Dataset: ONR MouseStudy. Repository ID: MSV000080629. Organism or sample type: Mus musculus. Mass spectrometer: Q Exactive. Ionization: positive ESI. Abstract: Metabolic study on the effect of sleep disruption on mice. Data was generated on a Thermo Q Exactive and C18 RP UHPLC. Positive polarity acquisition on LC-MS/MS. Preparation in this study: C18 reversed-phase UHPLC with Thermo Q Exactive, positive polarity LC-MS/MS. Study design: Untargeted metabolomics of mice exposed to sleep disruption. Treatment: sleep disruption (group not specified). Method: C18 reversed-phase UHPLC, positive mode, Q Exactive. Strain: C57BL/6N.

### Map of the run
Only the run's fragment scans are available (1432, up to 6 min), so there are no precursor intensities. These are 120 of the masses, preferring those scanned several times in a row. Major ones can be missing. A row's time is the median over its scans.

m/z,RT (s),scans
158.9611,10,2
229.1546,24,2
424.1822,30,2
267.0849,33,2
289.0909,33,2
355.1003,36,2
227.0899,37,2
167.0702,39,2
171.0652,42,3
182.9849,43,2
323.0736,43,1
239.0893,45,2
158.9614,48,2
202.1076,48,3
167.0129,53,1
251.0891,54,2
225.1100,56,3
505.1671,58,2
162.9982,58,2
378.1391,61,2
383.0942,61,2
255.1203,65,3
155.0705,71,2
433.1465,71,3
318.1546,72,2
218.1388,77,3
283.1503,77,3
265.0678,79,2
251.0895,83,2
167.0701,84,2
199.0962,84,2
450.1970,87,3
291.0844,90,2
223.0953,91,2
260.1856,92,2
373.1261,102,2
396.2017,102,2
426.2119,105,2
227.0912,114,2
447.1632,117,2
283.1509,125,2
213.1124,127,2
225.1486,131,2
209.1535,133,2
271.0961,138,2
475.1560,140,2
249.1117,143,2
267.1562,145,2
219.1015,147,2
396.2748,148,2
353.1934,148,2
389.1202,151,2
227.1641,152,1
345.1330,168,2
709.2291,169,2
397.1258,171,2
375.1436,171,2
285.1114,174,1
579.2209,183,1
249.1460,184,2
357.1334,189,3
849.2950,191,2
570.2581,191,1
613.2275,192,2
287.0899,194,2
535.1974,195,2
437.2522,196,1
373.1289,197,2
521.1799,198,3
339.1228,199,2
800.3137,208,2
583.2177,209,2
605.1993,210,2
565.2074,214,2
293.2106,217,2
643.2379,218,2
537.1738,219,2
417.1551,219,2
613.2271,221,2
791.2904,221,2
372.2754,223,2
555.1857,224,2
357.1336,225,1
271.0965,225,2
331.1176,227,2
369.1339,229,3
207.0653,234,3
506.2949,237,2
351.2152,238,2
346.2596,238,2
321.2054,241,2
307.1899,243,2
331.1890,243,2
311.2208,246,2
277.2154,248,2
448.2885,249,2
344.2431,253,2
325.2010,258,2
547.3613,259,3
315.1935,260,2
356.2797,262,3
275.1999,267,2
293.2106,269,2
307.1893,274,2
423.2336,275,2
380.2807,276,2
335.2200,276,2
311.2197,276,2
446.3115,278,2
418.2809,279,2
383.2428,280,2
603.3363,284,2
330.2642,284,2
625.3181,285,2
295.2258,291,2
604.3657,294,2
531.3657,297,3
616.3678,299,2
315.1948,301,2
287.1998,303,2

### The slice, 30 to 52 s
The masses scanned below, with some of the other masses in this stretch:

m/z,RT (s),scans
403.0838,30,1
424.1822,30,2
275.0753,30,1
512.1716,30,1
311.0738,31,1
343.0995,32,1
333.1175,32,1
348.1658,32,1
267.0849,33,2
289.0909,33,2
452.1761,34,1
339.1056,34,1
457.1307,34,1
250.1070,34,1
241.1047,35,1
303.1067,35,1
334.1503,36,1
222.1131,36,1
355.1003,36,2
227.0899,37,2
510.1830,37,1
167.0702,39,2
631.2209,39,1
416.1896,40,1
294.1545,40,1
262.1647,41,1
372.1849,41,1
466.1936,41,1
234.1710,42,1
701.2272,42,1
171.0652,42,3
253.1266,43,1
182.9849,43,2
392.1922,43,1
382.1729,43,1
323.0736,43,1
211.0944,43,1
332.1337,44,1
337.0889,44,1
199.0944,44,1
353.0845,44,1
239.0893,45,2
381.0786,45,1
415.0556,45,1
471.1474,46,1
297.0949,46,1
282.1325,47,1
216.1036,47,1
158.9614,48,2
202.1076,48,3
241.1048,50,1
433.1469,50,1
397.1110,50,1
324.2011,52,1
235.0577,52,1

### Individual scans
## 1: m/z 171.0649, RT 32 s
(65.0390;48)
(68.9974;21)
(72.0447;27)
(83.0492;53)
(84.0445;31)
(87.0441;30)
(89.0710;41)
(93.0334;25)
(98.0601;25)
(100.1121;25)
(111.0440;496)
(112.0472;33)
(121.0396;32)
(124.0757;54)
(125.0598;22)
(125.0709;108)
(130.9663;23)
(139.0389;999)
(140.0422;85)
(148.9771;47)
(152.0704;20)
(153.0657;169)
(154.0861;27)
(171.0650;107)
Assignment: Ion C8H11O4+, likely [M+H]+ of C8H10O4; structure open. Estimated probability 0.95.
Peak assignments:
- 65.0390 C5H5+ loss of C3H6O4
- 83.0492 C5H7O+ loss of C3H4O3
- 111.0440 C6H7O2+ loss of C2H4O2
- 139.0389 C7H7O3+ loss of CH4O
- 171.0650 precursor

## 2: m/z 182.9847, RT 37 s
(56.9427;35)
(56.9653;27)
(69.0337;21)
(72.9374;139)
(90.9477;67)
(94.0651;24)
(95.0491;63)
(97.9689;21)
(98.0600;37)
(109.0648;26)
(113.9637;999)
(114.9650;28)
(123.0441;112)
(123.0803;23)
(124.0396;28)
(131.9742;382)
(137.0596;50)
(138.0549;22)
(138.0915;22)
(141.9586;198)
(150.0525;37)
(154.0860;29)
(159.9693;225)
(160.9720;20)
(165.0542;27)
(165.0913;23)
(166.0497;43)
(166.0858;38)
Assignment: Reads as inorganic or metal-containing ion. Estimated probability 0.80.

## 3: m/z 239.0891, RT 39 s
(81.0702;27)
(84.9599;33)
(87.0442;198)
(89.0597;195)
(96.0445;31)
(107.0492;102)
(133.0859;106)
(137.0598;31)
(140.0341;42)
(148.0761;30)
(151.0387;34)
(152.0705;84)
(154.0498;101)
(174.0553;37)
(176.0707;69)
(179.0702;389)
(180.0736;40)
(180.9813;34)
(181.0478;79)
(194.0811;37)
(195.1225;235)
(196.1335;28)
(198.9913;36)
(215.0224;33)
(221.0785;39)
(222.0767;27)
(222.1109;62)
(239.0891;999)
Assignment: Best ion formula, uncertain: C10H16NaO5+. Estimated probability 0.61.
Peak assignments:
- 81.0702 C6H9+ loss of C4H7NaO5
- 87.0442 C4H7O2+ loss of C6H9NaO3
- 89.0597 C4H9O2+ loss of C6H7NaO3
- 107.0492 C7H7O+
- 133.0859 C6H13O3+ loss of C4H3NaO2
- 137.0598 C8H9O2+
- 151.0387 C8H7O3+
- 179.0702 C10H11O3+
- 181.0478 C7H10NaO4+ loss of C3H6O
- 221.0785 C10H14NaO4+ loss of H2O
- 239.0891 precursor

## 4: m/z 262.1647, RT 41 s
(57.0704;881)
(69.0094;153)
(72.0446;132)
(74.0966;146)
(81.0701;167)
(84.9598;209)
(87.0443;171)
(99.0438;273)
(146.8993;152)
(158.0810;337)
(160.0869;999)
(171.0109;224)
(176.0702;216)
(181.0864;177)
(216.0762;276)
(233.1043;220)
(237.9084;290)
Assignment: Low-mass fragments fit 160.0869 C9H10N3+, 87.0443 C4H7O2+, 81.0701 C6H9+, 74.0966 C4H12N+, 72.0446 C3H6NO+, 57.0704 C4H9+. Formula: undetermined. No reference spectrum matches.

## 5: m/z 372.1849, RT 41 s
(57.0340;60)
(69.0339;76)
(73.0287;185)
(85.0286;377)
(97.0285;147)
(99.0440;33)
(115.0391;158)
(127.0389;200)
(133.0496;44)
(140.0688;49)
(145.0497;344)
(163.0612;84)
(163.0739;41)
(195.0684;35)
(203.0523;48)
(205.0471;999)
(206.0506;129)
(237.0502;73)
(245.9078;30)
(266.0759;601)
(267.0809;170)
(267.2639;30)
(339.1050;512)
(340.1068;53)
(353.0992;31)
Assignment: Low-mass fragments fit 115.0391 C5H7O3+, 97.0285 C5H5O2+, 85.0286 C4H5O2+, 73.0287 C3H5O2+, 69.0339 C4H5O+, 57.0340 C3H5O+. Formula: undetermined. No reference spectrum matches.

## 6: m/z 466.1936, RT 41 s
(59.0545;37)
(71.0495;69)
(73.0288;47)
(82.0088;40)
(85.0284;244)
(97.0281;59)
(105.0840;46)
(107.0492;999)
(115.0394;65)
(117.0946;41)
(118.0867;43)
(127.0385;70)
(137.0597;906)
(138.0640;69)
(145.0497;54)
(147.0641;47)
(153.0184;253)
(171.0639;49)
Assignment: Best ion formula, uncertain: C19H32NO12+. Another ion of the same compound would help confirm this. Estimated probability 0.72.
Peak assignments:
- 71.0495 C4H7O+
- 73.0288 C3H5O2+
- 85.0284 C4H5O2+
- 97.0281 C5H5O2+
- 107.0492 C7H7O+
- 115.0394 C5H7O3+
- 127.0385 C6H7O3+
- 137.0597 C8H9O2+
- 145.0497 C6H9O4+
- 153.0184 C7H5O4+

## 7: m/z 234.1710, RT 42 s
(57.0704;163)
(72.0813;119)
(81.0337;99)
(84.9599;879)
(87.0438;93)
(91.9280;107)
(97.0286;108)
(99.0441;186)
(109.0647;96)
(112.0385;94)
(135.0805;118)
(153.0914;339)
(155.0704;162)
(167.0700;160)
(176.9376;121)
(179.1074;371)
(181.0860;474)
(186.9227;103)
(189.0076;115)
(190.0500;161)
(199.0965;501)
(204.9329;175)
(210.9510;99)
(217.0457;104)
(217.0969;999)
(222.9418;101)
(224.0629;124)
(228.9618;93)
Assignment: Best ion formula, uncertain: C11H24NO4+. A better scan would help confirm this. Much of the strong signal is not assigned to this ion.

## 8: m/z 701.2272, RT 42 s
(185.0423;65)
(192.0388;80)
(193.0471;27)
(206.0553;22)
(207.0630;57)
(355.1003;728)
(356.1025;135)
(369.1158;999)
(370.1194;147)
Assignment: Candidate ion formulas, none certain: C29H42NaO18+ 0.49. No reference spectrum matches.

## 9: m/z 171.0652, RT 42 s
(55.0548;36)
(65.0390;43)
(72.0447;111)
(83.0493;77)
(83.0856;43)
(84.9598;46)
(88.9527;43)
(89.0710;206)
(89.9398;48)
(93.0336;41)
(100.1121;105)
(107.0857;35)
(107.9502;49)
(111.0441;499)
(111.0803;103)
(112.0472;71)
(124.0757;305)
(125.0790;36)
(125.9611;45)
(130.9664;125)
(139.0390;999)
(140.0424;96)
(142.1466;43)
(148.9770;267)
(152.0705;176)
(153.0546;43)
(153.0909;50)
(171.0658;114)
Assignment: Ion C8H11O4+, likely [M+H]+ of C8H10O4; structure open. A better scan would help confirm this. Estimated probability 0.81.
Peak assignments:
- 65.0390 C5H5+ loss of C3H6O4
- 83.0493 C5H7O+ loss of C3H4O3
- 83.0856 C6H11+ loss of C2O4
- 93.0336 C6H5O+ loss of C2H6O3
- 111.0441 C6H7O2+ loss of C2H4O2
- 139.0390 C7H7O3+ loss of CH4O
- 153.0546 C8H9O3+ loss of H2O
- 171.0658 precursor

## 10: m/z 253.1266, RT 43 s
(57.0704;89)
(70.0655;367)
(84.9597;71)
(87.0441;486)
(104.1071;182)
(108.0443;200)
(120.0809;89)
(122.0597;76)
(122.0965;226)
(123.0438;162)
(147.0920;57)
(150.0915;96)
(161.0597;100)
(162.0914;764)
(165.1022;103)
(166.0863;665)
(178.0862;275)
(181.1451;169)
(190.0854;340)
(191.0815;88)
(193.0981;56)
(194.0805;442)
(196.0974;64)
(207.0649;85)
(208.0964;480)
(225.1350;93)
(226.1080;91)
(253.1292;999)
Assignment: Low-mass fragments fit 104.1071 C5H14NO+, 87.0441 C4H7O2+, 70.0655 C4H8N+, 57.0704 C4H9+. Commonly read as 104.1071 (choline), 70.0655 (proline immonium), though other structures fit. Formula: undetermined. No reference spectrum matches.

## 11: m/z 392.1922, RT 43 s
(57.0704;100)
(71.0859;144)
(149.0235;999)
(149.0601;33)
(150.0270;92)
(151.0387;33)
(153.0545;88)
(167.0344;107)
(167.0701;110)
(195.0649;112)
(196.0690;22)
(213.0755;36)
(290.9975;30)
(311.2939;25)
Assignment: Low-mass fragments fit 71.0859 C5H11+, 57.0704 C4H9+. Formula: undetermined. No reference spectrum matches.

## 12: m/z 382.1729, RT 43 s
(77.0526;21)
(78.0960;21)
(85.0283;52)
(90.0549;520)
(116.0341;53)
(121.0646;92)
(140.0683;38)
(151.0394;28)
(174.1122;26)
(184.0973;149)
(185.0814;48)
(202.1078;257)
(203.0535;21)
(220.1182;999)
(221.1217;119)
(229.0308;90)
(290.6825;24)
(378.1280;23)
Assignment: Tentatively CC(C)(COC1OC(CO)C(O)C(O)C1O)C(O)C(=O)NCCC(=O)O or a related isomer (C15H27NO10, [M+H]+). Estimated probability 0.54.
Chance of each structure for C15H27NO10 [M+H]+:
- CC(C)(COC1OC(CO)C(O)C(O)C1O)C(O)C(=O)NCCC(=O)O: 23%
- none of these: 77%
Peak assignments:
- 85.0283 C4H5O2+
- 90.0549 C3H8NO2+
- 116.0341 C4H6NO3+
- 121.0646 C8H9O+
- 184.0973 C9H14NO3+ loss of C6H14O7
- 185.0814 C9H13O4+ loss of C6H15NO6
- 202.1078 C9H16NO4+ loss of C6H12O6
- 220.1182 C9H18NO5+ loss of C6H10O5

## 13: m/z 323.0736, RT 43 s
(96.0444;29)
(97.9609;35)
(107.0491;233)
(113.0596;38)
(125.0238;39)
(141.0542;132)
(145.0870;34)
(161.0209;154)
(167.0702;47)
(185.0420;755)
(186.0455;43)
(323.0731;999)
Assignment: Ion C13H16NaO8+, likely [M+Na]+ of C13H16O8; structure open. Estimated probability 0.94.
Chance of each structure for C13H16O8 [M+Na]+:
- 1-(4-Hydroxybenzoyl)glucose, O=C(OC1OC(CO)C(O)C(O)C1O)c1ccc(O)cc1: 4%
- Benzoic acid + 1O, O-Hex, O=C(O)c1ccccc1OC1OC(CO)C(O)C(O)C1O: 4%
- glucosyl salicylate, O=C(OC1OC(CO)C(O)C(O)C1O)c1ccccc1O: 3%
- none of these: 89%
Peak assignments:
- 107.0491 C7H7O+
- 113.0596 C6H9O2+
- 125.0238 C6H5O3+ loss of C7H11NaO5
- 141.0542 C7H9O3+ loss of C6H7NaO5
- 161.0209 C7H6NaO3+ loss of C6H10O5
- 167.0702 C9H11O3+ loss of C4H5NaO5
- 185.0420 C6H10NaO5+ loss of C7H6O3
- 323.0731 precursor

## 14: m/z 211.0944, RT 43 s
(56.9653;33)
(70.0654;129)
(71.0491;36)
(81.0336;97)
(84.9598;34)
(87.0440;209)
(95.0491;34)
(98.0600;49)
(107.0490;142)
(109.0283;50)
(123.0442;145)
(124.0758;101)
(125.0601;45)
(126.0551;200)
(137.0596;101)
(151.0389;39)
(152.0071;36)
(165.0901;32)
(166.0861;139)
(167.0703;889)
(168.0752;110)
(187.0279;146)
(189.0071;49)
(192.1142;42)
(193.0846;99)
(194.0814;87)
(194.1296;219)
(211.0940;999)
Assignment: Precursor loses H2O to 193.0846. Low-mass fragments fit 87.0440 C4H7O2+, 70.0654 C4H8N+. Formula: undetermined. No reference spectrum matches.

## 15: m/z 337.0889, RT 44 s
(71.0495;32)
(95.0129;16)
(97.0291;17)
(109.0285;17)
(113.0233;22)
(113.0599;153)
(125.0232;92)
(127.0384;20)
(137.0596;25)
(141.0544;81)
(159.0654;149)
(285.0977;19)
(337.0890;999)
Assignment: Best ion formula, uncertain: C14H18NaO8+. Another ion of the same compound would help confirm this. Estimated probability 0.67.
Peak assignments:
- 71.0495 C4H7O+
- 95.0129 C5H3O2+
- 97.0291 C5H5O2+
- 109.0285 C6H5O2+
- 113.0233 C5H5O3+
- 113.0599 C6H9O2+
- 125.0232 C6H5O3+
- 127.0384 C6H7O3+
- 137.0596 C8H9O2+
- 141.0544 C7H9O3+ loss of C7H9NaO5
- 159.0654 C7H11O4+ loss of C7H7NaO4
- 285.0977 C13H17O7+ loss of CHNaO
- 337.0890 precursor

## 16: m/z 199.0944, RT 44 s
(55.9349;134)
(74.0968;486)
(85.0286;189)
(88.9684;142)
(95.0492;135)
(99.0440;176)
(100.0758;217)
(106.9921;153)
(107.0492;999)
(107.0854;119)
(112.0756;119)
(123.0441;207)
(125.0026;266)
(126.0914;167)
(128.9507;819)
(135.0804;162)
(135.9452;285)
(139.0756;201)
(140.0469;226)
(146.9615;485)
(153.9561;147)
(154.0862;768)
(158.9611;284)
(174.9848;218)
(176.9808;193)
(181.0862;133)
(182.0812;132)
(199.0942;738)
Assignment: Low-mass fragments fit 126.0914 C7H12NO+, 123.0441 C7H7O2+. Formula: undetermined. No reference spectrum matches.

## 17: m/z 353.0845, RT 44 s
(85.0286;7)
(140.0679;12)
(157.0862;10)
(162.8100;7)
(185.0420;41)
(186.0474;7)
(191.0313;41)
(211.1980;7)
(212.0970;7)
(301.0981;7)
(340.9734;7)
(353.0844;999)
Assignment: Ion C14H18NaO9+, likely [M+Na]+ of C14H18O9; structure open. Estimated probability 0.70.
Chance of each structure for C14H18O9 [M+Na]+:
- COc1ccc(OC2OC(CO)C(O)C(O)C2O)c(C(=O)O)c1: 9%
- O=C(O)Cc1ccc(O)c(OC2OC(CO)C(O)C(O)C2O)c1: 8%
- COc1ccc(C(=O)O)c(OC2OC(CO)C(O)C(O)C2O)c1 (in silico): 4%
- COc1c(OC2OC(CO)C(O)C(O)C2O)cccc1C(=O)O (in silico): 3%
- none of these: 76%
Peak assignments:
- 85.0286 C4H5O2+
- 157.0862 C8H13O3+ loss of C6H5NaO6
- 185.0420 C6H10NaO5+ loss of C8H8O4
- 191.0313 C8H8NaO4+ loss of C6H10O5
- 353.0844 precursor

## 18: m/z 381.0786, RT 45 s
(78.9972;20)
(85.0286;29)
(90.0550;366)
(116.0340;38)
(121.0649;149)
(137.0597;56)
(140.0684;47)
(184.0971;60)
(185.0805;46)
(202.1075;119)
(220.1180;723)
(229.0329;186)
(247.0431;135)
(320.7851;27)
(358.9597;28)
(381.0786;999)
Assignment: Best ion formula, uncertain: C15H18NaO10+. Another ion of the same compound would help confirm this.

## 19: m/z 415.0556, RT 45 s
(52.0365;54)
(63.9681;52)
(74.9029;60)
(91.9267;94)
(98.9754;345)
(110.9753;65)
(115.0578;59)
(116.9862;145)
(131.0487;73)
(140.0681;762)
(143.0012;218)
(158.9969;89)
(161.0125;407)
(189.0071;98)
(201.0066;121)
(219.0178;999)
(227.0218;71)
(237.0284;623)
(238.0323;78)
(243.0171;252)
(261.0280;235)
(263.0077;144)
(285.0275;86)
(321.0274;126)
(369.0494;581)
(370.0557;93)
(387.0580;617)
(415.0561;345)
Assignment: Reads as metal adduct ion. Estimated probability 0.83.

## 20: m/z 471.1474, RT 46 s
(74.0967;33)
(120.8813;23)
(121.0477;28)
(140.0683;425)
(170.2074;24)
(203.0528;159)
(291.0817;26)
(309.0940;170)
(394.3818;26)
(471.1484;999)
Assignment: Ion formula C19H28NaO12+; adduct and structure open. A better scan would help confirm this.

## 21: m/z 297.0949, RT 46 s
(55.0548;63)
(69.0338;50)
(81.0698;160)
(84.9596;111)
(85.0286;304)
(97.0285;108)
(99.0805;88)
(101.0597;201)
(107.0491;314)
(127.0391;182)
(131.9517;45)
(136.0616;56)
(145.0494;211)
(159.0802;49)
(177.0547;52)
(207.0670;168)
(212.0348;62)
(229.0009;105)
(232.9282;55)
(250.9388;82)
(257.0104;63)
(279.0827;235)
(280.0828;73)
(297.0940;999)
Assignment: Best ion formula, uncertain: C12H18NaO7+. This spectrum alone may not be enough to confirm it. Estimated probability 0.71.
Peak assignments:
- 55.0548 C4H7+
- 69.0338 C4H5O+
- 81.0698 C6H9+
- 85.0286 C4H5O2+
- 97.0285 C5H5O2+
- 99.0805 C6H11O+ loss of C6H7NaO6
- 101.0597 C5H9O2+ loss of C7H9NaO5
- 107.0491 C7H7O+ loss of C5H11NaO6
- 127.0391 C6H7O3+ loss of C6H11NaO4
- 145.0494 C6H9O4+ loss of C6H9NaO3
- 159.0802 C11H11O+
- 177.0547 C10H9O3+
- 279.0827 C12H16NaO6+ loss of H2O
- 297.0940 precursor

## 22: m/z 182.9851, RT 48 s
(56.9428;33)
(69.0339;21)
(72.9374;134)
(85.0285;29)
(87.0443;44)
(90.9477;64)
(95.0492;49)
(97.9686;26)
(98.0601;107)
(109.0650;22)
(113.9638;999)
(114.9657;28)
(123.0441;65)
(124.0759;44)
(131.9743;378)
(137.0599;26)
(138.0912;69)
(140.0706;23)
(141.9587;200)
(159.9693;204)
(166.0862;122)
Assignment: Reads as inorganic or metal-containing ion. Estimated probability 0.80.

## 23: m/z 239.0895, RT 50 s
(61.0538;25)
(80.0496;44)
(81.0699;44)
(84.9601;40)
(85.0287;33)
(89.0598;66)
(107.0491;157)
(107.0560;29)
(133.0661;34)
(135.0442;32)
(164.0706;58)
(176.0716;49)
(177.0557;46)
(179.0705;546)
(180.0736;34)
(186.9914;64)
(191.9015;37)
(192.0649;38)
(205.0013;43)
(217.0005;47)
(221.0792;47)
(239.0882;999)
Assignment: Best ion formula, uncertain: C10H16NaO5+. A better scan would help confirm this. Estimated probability 0.77.
Peak assignments:
- 81.0699 C6H9+ loss of C4H7NaO5
- 85.0287 C4H5O2+ loss of C6H11NaO3
- 89.0598 C4H9O2+ loss of C6H7NaO3
- 107.0491 C7H7O+
- 135.0442 C8H7O2+
- 179.0705 C10H11O3+
- 221.0792 C10H14NaO4+ loss of H2O
- 239.0882 precursor

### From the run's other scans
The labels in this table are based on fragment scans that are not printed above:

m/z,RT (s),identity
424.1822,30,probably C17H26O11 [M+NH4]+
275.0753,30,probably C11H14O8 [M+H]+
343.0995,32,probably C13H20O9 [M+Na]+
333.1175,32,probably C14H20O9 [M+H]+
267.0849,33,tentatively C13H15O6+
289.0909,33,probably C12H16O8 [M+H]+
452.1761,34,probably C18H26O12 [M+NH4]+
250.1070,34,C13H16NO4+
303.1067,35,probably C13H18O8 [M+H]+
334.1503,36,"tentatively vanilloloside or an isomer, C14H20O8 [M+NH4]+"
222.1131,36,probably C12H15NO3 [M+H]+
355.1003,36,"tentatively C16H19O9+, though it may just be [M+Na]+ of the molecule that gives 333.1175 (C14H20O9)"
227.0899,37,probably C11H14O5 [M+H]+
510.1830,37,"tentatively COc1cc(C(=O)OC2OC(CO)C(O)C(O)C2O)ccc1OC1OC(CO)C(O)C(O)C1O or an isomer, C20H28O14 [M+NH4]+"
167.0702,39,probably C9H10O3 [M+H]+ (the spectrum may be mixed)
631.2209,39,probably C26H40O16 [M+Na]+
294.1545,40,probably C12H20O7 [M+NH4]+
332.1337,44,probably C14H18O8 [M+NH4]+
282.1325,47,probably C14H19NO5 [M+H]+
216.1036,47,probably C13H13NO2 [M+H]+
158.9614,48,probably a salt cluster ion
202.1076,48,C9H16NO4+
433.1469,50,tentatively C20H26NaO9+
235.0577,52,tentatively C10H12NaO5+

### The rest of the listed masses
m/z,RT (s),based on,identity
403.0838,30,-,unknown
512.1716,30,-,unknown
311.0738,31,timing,probably [M+Na]+ of the molecule that gives 289.0909 (C12H16O8)
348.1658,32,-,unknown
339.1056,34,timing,probably [M+Na]+ of the molecule that gives 334.1503 (tentatively vanilloloside or an isomer)
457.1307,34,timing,probably [M+Na]+ of the molecule that gives 452.1761 (C18H26O12)
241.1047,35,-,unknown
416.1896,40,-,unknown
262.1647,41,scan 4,unknown
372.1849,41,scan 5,unknown
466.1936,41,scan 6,tentatively C19H32NO12+
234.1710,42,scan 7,tentatively C11H24NO4+ (the spectrum may be mixed)
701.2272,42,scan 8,unknown
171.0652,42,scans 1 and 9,probably C8H10O4 [M+H]+
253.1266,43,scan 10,unknown
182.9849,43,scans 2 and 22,probably an inorganic or metal-containing ion
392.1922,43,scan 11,unknown
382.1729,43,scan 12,"tentatively CC(C)(COC1OC(CO)C(O)C(O)C1O)C(O)C(=O)NCCC(=O)O or an isomer, C15H27NO10 [M+H]+"
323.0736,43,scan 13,probably C13H16O8 [M+Na]+
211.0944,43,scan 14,unknown
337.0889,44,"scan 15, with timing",probably [M+Na]+ of the molecule that gives 332.1337 (C14H18O8)
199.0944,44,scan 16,unknown
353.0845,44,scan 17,probably C14H18O9 [M+Na]+
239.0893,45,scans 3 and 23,tentatively C10H16NaO5+
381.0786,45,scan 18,tentatively C15H18NaO10+
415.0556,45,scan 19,probably a metal adduct ion
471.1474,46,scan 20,probably C19H28NaO12+
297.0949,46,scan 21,tentatively C12H18NaO7+
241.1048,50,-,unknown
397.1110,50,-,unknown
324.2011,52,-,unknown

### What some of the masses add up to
- At 33 s, 2 masses probably come from one molecule, C12H16O8: 289.0909 [M+H]+ and 311.0738 [M+Na]+.
- At 34 s, 2 masses probably come from one molecule, C18H26O12: 452.1761 [M+NH4]+ and 457.1307 [M+Na]+.
- At 36 s, 2 masses probably come from one molecule, tentatively vanilloloside or an isomer (C14H20O8): 334.1503 [M+NH4]+ and 339.1056 [M+Na]+.
- At 44 s, 2 masses probably come from one molecule, C14H18O8: 332.1337 [M+NH4]+ and 337.0889 [M+Na]+.